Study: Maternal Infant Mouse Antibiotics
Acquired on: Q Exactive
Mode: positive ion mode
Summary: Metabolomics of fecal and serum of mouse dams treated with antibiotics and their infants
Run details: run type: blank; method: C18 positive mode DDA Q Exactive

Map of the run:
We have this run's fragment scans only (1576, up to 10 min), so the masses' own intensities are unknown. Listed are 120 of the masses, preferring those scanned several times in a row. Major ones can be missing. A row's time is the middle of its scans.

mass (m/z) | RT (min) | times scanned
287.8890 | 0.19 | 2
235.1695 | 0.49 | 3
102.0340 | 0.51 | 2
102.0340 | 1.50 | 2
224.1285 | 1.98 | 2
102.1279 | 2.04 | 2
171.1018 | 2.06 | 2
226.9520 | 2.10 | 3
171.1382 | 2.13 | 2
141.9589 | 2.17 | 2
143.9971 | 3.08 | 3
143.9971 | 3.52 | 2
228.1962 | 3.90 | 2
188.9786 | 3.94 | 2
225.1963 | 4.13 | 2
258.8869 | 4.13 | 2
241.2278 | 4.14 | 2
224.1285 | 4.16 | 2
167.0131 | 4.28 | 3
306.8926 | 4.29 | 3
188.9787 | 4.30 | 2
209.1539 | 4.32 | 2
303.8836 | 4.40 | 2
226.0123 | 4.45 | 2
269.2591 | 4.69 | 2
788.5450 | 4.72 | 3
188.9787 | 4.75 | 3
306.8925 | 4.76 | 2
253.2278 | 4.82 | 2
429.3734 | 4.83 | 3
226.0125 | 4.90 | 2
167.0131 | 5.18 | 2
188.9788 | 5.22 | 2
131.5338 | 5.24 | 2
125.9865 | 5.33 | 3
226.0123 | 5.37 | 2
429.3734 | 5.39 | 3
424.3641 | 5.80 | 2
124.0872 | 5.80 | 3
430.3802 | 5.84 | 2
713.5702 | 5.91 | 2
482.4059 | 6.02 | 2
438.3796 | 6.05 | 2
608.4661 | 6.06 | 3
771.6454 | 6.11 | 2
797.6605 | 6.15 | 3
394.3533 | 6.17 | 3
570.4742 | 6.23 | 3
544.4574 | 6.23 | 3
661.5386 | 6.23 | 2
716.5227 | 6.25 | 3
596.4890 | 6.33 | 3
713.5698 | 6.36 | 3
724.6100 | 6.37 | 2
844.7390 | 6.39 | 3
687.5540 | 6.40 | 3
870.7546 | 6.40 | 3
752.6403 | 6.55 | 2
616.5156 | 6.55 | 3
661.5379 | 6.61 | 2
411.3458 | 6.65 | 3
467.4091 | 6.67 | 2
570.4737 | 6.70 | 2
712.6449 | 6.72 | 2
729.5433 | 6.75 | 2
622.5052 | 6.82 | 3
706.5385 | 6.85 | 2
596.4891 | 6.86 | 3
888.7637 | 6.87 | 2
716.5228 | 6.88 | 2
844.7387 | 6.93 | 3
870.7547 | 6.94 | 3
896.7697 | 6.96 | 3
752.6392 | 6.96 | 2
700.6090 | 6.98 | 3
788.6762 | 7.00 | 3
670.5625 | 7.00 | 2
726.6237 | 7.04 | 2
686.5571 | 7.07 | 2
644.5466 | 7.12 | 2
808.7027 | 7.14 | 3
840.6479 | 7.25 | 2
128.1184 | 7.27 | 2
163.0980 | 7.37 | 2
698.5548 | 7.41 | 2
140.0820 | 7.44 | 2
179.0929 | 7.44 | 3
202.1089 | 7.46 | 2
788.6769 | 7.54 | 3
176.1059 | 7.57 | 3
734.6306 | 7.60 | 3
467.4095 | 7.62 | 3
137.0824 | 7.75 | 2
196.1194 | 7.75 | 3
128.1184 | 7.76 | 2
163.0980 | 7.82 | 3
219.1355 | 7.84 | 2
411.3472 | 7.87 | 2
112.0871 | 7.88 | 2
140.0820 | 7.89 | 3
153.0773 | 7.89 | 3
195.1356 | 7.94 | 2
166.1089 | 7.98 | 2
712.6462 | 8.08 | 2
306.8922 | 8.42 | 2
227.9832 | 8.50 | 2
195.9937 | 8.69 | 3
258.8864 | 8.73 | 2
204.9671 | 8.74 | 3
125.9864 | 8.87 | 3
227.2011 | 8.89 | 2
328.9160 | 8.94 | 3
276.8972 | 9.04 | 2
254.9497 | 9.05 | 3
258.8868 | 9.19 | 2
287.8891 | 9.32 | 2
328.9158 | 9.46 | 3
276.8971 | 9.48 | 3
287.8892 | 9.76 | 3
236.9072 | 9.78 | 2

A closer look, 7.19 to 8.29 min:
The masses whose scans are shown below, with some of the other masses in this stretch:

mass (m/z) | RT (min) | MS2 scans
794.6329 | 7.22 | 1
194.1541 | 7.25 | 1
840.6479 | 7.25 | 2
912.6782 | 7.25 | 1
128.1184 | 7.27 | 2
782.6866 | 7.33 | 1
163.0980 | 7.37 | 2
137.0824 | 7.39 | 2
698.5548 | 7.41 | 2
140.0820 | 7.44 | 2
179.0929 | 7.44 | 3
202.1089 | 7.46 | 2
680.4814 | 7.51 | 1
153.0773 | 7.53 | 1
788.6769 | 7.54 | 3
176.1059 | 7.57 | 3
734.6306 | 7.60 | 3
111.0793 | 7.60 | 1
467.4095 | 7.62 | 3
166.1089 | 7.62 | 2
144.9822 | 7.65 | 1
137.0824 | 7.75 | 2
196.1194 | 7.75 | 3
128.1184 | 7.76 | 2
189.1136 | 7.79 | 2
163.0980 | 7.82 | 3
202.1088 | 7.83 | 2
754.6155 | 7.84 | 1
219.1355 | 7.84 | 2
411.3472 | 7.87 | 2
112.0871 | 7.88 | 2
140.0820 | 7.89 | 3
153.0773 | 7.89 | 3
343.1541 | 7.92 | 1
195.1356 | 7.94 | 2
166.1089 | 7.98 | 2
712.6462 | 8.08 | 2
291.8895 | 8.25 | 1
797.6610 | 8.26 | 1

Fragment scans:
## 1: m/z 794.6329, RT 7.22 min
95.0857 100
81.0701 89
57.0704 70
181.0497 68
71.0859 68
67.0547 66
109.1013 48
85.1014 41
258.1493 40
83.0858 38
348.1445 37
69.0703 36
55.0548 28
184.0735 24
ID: Low-mass fragments fit 109.1013 C8H13+, 95.0857 C7H11+, 85.1014 C6H13+, 83.0858 C6H11+, 81.0701 C6H9+, 71.0859 C5H11+, 69.0703 C5H9+, 67.0547 C5H7+, 57.0704 C4H9+, 55.0548 C4H7+.

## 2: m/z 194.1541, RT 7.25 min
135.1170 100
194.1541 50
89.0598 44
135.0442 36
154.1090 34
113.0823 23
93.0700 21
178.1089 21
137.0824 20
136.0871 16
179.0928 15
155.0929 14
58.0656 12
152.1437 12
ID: Composition C12H20NO+; not identified further. A better scan would help confirm this.

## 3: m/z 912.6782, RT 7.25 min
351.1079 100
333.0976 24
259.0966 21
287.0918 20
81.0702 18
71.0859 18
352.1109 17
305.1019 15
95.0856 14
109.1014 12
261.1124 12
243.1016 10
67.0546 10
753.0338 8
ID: Tentative composition C51H94NO12+. Estimated probability 0.54.
Possible structures for C51H90O12 [M+NH4]+ (probability):
CCCCC=CCCCCCCCC(=O)OC(COC(=O)CCCCCCCC=CCCCCCC)COC1OC(C(=O)O)C(O)C(O)C1OC(=O)CCCCCCCCCCC, p=5%
CCCCC=CCCCCCCCC(=O)OC1C(OCC(COC(=O)CCCCCCCC=CCCCCCC)OC(=O)CCCCCCCCCCC)OC(C(=O)O)C(O)C1O, p=4%
CCCCC=CCCCCCCCC(=O)OCC(COC1OC(C(=O)O)C(O)C(O)C1OC(=O)CCCCCCCC=CCCCC)OC(=O)CCCCCCCCCCCCC, p=3%
CCCCC=CCCCCCCCC(=O)OCC(COC1OC(C(=O)O)C(O)C(O)C1OC(=O)CCCCCCCC=CCCCCCC)OC(=O)CCCCCCCCCCC, p=3%
other, p=85%
Peak formulas, by exact mass:
67.0546 = C5H7+
71.0859 = C5H11+
81.0702 = C6H9+
95.0856 = C7H11+
109.1014 = C8H13+
243.1016 = C15H15O3+
259.0966 = C15H15O4+
261.1124 = C15H17O4+
287.0918 = C16H15O5+
305.1019 = C16H17O6+
333.0976 = C17H17O7+
351.1079 = C17H19O8+

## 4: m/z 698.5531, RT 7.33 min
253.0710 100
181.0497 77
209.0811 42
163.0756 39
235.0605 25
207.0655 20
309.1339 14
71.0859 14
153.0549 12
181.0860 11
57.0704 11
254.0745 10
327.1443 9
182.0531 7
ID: Low-mass fragments fit 153.0549 C8H9O3+, 71.0859 C5H11+, 57.0704 C4H9+.

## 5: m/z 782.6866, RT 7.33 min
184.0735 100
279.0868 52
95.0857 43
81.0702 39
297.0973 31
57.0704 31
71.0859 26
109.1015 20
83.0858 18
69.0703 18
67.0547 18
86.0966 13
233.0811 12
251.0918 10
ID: Low-mass fragments fit 109.1015 C8H13+, 95.0857 C7H11+, 86.0966 C5H12N+, 83.0858 C6H11+, 81.0702 C6H9+, 71.0859 C5H11+, 69.0703 C5H9+, 67.0547 C5H7+, 57.0704 C4H9+.

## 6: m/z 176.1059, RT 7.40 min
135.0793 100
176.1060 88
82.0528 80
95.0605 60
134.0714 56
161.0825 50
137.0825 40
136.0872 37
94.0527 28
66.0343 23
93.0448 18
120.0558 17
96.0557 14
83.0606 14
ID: Low-mass fragments fit 161.0825 C8H9N4+, 137.0825 C6H9N4+, 136.0872 C7H10N3+, 134.0714 C7H8N3+, 120.0558 C6H6N3+, 66.0343 C4H4N+.

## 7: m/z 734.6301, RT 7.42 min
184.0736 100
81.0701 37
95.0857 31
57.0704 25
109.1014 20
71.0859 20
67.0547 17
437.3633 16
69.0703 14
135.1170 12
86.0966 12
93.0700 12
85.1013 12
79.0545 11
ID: Low-mass fragments fit 135.1170 C10H15+, 109.1014 C8H13+, 95.0857 C7H11+, 93.0700 C7H9+, 86.0966 C5H12N+, 85.1013 C6H13+, 81.0701 C6H9+, 79.0545 C6H7+, 71.0859 C5H11+, 69.0703 C5H9+, 67.0547 C5H7+, 57.0704 C4H9+.

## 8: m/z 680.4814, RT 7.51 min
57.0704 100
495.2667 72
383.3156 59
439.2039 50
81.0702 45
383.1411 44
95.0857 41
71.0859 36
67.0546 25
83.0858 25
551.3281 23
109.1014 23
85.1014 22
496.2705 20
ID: Tentatively Tris(2,4-di-tert-butylphenyl)phosphate, CC(C)(C)c1ccc(OP(=O)(Oc2ccc(C(C)(C)C)cc2C(C)(C)C)Oc2ccc(C(C)(C)C)cc2C(C)(C)C)c(C(C)(C)C)c1 (C42H63O4P, [M+NH4]+). Estimated probability 0.56. Class: Organic phosphoric acids and derivatives. A better scan would help confirm this.
Possible structures for C42H63O4P [M+NH4]+ (probability):
Tris(2,4-di-tert-butylphenyl)phosphate, CC(C)(C)c1ccc(OP(=O)(Oc2ccc(C(C)(C)C)cc2C(C)(C)C)Oc2ccc(C(C)(C)C)cc2C(C)(C)C)c(C(C)(C)C)c1, p=56%
tris(3,5-ditert-butylphenyl) phosphate, CC(C)(C)c1cc(OP(=O)(Oc2cc(C(C)(C)C)cc(C(C)(C)C)c2)Oc2cc(C(C)(C)C)cc(C(C)(C)C)c2)cc(C(C)(C)C)c1, p=5%
other, p=39%
Peak formulas, by exact mass:
57.0704 = C4H9+
67.0546 = C5H7+
71.0859 = C5H11+
81.0702 = C6H9+
83.0858 = C6H11+
85.1014 = C6H13+
95.0857 = C7H11+
109.1014 = C8H13+
383.1411 = C22H24O4P+
439.2039 = C26H32O4P+
495.2667 = C30H40O4P+
551.3281 = C34H48O4P+

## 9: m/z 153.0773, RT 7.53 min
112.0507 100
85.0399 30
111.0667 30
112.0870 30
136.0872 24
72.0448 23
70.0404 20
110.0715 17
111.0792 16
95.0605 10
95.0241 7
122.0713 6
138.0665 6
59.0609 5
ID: Tentative composition C6H9N4O+. Estimated probability 0.85.
Peak formulas, by exact mass:
59.0609 = C2H7N2+
72.0448 = C3H6NO+
85.0399 = C3H5N2O+
95.0241 = C4H3N2O+
95.0605 = C5H7N2+
110.0715 = C5H8N3+
111.0667 = C4H7N4+
112.0507 = C4H6N3O+

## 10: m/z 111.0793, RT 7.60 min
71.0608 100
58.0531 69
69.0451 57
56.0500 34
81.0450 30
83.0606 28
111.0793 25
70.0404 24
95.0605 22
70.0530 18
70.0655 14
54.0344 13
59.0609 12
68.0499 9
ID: Low-mass fragments fit 95.0605 C5H7N2+, 83.0606 C4H7N2+, 81.0450 C4H5N2+, 71.0608 C3H7N2+, 70.0655 C4H8N+, 69.0451 C3H5N2+, 68.0499 C4H6N+, 56.0500 C3H6N+, 54.0344 C3H4N+.

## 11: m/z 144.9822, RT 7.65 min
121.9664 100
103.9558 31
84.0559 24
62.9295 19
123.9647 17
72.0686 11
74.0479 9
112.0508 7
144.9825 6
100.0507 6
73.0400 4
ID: Reads as inorganic or metal-containing ion. Estimated probability 0.80.

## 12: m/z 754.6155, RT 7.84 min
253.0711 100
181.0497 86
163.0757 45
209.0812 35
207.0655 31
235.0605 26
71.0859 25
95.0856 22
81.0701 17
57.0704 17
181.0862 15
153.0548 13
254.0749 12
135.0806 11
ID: Low-mass fragments fit 153.0548 C8H9O3+, 135.0806 C9H11O+, 95.0856 C7H11+, 81.0701 C6H9+, 71.0859 C5H11+, 57.0704 C4H9+. Candidate ion formulas, none certain: C44H85NO6P+ 0.10.

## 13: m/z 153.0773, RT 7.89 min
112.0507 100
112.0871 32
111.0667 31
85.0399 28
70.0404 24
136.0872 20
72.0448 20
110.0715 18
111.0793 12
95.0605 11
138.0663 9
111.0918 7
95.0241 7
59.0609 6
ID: Tentative composition C6H9N4O+. Estimated probability 0.85.
Peak formulas, by exact mass:
59.0609 = C2H7N2+
72.0448 = C3H6NO+
85.0399 = C3H5N2O+
95.0241 = C4H3N2O+
95.0605 = C5H7N2+
110.0715 = C5H8N3+
111.0667 = C4H7N4+
112.0507 = C4H6N3O+

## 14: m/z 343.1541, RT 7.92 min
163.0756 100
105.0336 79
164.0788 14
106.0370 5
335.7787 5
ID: Tentatively Di(propylene glycol) dibenzoate, CC(COCC(C)OC(=O)c1ccccc1)OC(=O)c1ccccc1 (C20H22O5, [M+H]+). Estimated probability 0.60. Class: Benzene and substituted derivatives.
Possible structures for C20H22O5 [M+H]+ (probability):
Di(propylene glycol) dibenzoate, CC(COCC(C)OC(=O)c1ccccc1)OC(=O)c1ccccc1, p=60%
2-(2-benzoyloxypropoxy)propyl benzoate, CC(COC(=O)c1ccccc1)OCC(C)OC(=O)c1ccccc1, p=11%
3-(3-benzoyloxypropoxy)propyl benzoate, O=C(OCCCOCCCOC(=O)c1ccccc1)c1ccccc1, p=10%
2-(1-benzoyloxypropan-2-yloxy)propyl benzoate, CC(COC(=O)c1ccccc1)OC(C)COC(=O)c1ccccc1, p=9%
other, p=10%
Peak formulas, by exact mass:
105.0336 = C7H5O+
163.0756 = C10H11O2+

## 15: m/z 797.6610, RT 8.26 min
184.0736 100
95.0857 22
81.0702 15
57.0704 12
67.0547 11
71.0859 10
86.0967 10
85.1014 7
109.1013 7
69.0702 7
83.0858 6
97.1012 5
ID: Low-mass fragments fit 109.1013 C8H13+, 95.0857 C7H11+, 86.0967 C5H12N+, 85.1014 C6H13+, 83.0858 C6H11+, 81.0702 C6H9+, 71.0859 C5H11+, 69.0702 C5H9+, 67.0547 C5H7+, 57.0704 C4H9+.

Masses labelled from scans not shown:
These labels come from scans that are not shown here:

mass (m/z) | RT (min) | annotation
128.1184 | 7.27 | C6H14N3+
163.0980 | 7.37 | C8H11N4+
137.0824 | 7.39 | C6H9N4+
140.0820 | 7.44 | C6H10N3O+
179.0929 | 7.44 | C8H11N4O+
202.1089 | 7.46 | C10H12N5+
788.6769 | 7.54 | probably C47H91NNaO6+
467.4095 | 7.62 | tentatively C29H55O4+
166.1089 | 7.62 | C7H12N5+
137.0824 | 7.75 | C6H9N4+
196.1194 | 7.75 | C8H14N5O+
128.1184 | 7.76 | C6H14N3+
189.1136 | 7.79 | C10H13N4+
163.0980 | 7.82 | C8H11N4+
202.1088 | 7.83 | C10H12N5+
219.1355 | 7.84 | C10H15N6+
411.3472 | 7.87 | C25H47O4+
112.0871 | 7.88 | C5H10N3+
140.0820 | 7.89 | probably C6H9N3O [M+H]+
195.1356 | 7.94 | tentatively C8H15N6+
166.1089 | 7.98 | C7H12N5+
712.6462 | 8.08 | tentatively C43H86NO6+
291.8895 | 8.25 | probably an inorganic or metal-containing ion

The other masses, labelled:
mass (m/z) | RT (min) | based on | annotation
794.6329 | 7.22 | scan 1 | unassigned
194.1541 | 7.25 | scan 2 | probably C12H20NO+
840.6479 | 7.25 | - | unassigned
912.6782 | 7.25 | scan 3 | tentatively C51H94NO12+
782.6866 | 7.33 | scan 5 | unassigned
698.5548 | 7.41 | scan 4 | unassigned
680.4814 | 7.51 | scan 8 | tentatively Tris(2,4-di-tert-butylphenyl)phosphate, C42H63O4P [M+NH4]+, usually a lab contaminant
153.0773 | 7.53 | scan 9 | tentatively C6H9N4O+
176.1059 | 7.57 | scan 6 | unassigned
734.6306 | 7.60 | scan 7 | unassigned
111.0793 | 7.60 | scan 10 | unassigned
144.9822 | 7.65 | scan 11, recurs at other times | probably an inorganic or metal-containing ion (perhaps background, or a peak's tail)
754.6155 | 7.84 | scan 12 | unassigned
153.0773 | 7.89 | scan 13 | tentatively C6H9N4O+
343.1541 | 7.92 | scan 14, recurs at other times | tentatively Di(propylene glycol) dibenzoate, C20H22O5 [M+H]+, usually a lab contaminant (perhaps background, or a peak's tail)
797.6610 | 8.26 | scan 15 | unassigned